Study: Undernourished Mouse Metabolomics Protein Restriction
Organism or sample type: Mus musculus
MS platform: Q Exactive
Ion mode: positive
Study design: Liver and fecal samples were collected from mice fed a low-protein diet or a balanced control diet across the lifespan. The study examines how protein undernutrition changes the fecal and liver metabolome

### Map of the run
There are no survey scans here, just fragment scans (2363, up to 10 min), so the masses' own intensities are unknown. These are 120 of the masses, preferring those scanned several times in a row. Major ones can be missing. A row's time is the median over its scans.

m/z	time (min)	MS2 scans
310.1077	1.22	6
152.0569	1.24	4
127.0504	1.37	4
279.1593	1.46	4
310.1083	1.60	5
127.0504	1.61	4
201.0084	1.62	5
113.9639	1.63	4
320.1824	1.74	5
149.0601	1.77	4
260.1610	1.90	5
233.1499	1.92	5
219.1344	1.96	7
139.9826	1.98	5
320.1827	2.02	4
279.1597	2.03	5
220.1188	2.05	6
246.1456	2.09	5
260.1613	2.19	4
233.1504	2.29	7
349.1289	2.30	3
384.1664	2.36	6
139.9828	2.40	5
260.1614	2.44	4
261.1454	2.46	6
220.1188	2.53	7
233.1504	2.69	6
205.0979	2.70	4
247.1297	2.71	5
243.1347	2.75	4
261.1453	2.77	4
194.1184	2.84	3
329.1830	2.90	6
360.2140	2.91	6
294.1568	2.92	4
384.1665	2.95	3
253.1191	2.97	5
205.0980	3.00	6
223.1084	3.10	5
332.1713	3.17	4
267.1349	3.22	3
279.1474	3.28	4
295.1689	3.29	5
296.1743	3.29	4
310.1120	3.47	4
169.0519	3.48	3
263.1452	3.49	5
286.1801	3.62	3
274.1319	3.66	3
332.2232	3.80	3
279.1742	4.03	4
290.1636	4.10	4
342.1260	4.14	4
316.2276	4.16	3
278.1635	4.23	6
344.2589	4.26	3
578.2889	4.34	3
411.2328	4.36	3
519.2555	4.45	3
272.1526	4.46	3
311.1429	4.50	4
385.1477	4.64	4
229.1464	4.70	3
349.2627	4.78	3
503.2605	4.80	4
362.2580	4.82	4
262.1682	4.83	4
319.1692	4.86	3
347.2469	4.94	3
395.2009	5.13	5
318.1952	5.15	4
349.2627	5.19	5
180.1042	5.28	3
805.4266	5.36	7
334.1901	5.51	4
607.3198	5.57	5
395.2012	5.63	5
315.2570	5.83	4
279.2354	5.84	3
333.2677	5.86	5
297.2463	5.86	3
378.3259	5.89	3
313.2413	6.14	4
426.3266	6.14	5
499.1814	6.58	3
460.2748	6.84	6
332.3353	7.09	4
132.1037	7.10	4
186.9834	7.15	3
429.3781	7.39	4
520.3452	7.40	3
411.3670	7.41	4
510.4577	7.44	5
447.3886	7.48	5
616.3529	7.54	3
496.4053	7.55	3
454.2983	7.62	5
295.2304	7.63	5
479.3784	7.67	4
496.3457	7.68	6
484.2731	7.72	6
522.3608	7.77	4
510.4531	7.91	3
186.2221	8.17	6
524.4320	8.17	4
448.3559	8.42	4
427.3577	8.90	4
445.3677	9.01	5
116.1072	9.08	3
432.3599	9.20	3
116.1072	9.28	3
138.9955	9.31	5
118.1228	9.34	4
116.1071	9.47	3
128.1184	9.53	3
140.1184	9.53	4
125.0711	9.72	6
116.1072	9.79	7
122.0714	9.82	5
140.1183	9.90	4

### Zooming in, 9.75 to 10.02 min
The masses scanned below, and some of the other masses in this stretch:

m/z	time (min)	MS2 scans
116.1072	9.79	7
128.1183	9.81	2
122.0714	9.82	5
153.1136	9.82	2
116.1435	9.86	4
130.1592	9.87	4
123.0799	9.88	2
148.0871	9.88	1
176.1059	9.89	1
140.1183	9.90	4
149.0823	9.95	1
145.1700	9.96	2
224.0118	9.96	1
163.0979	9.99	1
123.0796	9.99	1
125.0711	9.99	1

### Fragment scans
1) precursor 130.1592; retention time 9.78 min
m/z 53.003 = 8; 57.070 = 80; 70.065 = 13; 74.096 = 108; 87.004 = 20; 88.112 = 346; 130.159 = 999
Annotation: Ion formula C8H20N+; adduct and structure open. (p = 1.00). Class: Organonitrogen compounds.
Fragment ions: 57.070 C4H9+ | 74.096 C4H12N+ | 88.112 C5H14N+ | 130.159 C8H20N+ precursor

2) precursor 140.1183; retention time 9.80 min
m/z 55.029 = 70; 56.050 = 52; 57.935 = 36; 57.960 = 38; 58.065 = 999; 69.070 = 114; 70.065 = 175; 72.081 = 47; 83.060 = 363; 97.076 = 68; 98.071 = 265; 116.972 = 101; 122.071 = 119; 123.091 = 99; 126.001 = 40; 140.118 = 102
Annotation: Ion C7H14N3+, likely [M+H]+ of C7H13N3; structure open. (p = 0.96).
Ranked candidates for C7H13N3 [M+H]+: Triazabicyclodecene, C1CN=C2NCCCN2C1: 0.23 | not listed: 0.77
Fragment ions: 55.029 C2H3N2+ | 56.050 C3H6N+ | 58.065 C3H8N+ | 69.070 C5H9+ | 70.065 C4H8N+ | 72.081 C4H10N+ | 83.060 C4H7N2+ | 97.076 C5H9N2+ | 98.071 C4H8N3+ | 123.091 C7H11N2+ | 140.118 C7H14N3+ precursor

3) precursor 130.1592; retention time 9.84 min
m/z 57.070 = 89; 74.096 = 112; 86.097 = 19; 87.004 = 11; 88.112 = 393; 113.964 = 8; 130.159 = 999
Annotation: Ion formula C8H20N+; adduct and structure open. (p = 1.00).
Fragment ions: 57.070 C4H9+ | 74.096 C4H12N+ | 86.097 C5H12N+ | 88.112 C5H14N+ | 130.159 C8H20N+ precursor

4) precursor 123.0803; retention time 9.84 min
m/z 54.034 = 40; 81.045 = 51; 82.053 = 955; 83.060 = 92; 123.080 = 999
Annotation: Tentative composition C8H11O+. This scan alone may not settle the call.

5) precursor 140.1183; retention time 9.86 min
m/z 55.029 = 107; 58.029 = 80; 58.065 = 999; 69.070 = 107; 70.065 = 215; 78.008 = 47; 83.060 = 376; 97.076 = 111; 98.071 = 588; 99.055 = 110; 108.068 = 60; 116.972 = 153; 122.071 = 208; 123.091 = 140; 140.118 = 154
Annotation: Ion C7H14N3+, likely [M+H]+ of C7H13N3; structure open. (p = 0.95).
Ranked candidates for C7H13N3 [M+H]+: Triazabicyclodecene, C1CN=C2NCCCN2C1: 0.23 | not listed: 0.77
Fragment ions: 55.029 C2H3N2+ | 58.065 C3H8N+ | 69.070 C5H9+ | 70.065 C4H8N+ | 83.060 C4H7N2+ | 97.076 C5H9N2+ | 98.071 C4H8N3+ | 123.091 C7H11N2+ | 140.118 C7H14N3+ precursor

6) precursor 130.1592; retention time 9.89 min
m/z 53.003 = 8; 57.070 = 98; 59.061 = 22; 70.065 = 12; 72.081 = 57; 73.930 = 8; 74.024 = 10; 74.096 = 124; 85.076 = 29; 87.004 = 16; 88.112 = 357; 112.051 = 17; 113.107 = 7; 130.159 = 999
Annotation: Ion formula C8H20N+; adduct and structure open. (p = 1.00).
Fragment ions: 57.070 C4H9+ | 72.081 C4H10N+ | 74.096 C4H12N+ | 88.112 C5H14N+ | 130.159 C8H20N+ precursor

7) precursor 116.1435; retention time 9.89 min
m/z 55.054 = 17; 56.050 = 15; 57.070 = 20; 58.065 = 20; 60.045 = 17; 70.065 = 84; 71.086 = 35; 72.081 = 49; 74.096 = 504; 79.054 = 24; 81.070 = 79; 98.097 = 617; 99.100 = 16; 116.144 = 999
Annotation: Ion C7H18N+, likely [M+H]+ of C7H17N; structure open.

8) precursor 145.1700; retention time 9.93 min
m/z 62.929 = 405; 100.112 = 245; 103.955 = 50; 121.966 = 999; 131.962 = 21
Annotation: Ion C8H21N2+, likely [M+H]+ of C8H20N2; structure open. Some main peaks are unassigned, so the spectrum may be mixed.

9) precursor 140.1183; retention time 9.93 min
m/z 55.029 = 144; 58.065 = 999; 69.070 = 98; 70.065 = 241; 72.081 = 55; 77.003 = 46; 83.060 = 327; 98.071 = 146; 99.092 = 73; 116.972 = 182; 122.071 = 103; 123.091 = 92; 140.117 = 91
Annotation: Ion C7H14N3+, likely [M+H]+ of C7H13N3; structure open. (p = 0.96).
Ranked candidates for C7H13N3 [M+H]+: Triazabicyclodecene, C1CN=C2NCCCN2C1: 0.23 | not listed: 0.77
Fragment ions: 55.029 C2H3N2+ | 58.065 C3H8N+ | 69.070 C5H9+ | 70.065 C4H8N+ | 72.081 C4H10N+ | 83.060 C4H7N2+ | 98.071 C4H8N3+ | 99.092 C5H11N2+ | 123.091 C7H11N2+ | 140.117 C7H14N3+ precursor

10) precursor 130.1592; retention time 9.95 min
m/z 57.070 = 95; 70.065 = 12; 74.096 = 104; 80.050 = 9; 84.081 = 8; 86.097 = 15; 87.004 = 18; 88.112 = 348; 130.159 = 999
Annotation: Ion formula C8H20N+; adduct and structure open. (p = 1.00). Class: Organonitrogen compounds.
Fragment ions: 57.070 C4H9+ | 74.096 C4H12N+ | 86.097 C5H12N+ | 88.112 C5H14N+ | 130.159 C8H20N+ precursor

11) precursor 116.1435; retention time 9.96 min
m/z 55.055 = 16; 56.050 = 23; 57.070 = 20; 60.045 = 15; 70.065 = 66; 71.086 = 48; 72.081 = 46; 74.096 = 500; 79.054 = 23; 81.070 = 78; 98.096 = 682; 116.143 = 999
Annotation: Ion C7H18N+, likely [M+H]+ of C7H17N; structure open.

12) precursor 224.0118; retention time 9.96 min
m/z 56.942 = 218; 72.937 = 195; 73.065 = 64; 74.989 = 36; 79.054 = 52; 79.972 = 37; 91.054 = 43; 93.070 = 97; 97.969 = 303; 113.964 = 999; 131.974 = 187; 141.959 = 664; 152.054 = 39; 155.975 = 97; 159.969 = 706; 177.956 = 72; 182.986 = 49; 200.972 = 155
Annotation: Likely inorganic or metal-containing ion. (p = 0.80)

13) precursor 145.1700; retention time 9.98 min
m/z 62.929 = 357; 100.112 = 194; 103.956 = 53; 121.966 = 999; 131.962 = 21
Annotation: Ion C8H21N2+, likely [M+H]+ of C8H20N2; structure open. Some main peaks are unassigned, so the spectrum may be mixed.

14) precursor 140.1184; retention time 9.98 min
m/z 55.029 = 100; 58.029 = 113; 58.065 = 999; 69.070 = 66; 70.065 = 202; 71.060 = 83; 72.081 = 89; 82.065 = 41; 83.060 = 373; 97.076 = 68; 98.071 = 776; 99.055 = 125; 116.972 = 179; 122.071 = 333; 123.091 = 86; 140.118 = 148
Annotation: Ion C7H14N3+, likely [M+H]+ of C7H13N3; structure open. (p = 0.95).
Ranked candidates for C7H13N3 [M+H]+: Triazabicyclodecene, C1CN=C2NCCCN2C1: 0.23 | not listed: 0.77
Fragment ions: 55.029 C2H3N2+ | 58.065 C3H8N+ | 69.070 C5H9+ | 70.065 C4H8N+ | 71.060 C3H7N2+ | 72.081 C4H10N+ | 82.065 C5H8N+ | 83.060 C4H7N2+ | 97.076 C5H9N2+ | 98.071 C4H8N3+ | 123.091 C7H11N2+ | 140.118 C7H14N3+ precursor

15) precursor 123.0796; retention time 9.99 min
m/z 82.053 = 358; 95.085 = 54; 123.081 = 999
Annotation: Tentative composition C8H11O+. This scan alone may not settle the call.

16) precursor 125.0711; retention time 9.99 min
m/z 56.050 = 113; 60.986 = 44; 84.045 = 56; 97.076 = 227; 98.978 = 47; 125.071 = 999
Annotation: Ion C6H9N2O+, likely [M+H]+ of C6H8N2O; structure open. (p = 0.94).
Ranked candidates for C6H8N2O [M+H]+: 2-methyl-5,6-dihydro-4H-pyrrolo[3,2-d][1,3]oxazole, Cc1nc2c(o1)NCC2: 0.33 | 2,5-dimethyl-5H-pyrimidin-4-one, CC1=NC(=O)C(C)C=N1: 0.09 | 2-ethyl-5-methylimidazol-4-one, CCC1=NC(=O)C(C)=N1: 0.05 | not listed: 0.53
Fragment ions: 56.050 C3H6N+ | 84.045 C4H6NO+ | 97.076 C5H9N2+ | 125.071 C6H9N2O+ precursor

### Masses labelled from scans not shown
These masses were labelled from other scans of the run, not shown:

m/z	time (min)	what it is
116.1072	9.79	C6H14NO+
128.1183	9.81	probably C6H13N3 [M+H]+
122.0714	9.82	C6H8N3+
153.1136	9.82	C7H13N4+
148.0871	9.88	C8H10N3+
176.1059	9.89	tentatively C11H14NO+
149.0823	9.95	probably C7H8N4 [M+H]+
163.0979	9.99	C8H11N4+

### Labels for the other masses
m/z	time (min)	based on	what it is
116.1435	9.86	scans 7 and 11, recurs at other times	probably C7H17N [M+H]+ (perhaps background, or a peak's tail)
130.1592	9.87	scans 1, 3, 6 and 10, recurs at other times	C8H20N+ (perhaps background, or a peak's tail)
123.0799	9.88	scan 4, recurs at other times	tentatively C8H11O+ (perhaps background, or a peak's tail)
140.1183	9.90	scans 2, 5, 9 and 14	probably C7H13N3 [M+H]+
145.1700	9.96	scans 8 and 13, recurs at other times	probably C8H20N2 [M+H]+ (the spectrum may be mixed) (perhaps background, or a peak's tail)
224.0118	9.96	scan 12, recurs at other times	probably an inorganic or metal-containing ion (perhaps background, or a peak's tail)
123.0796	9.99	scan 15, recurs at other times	tentatively C8H11O+ (perhaps background, or a peak's tail)
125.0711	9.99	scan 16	probably C6H8N2O [M+H]+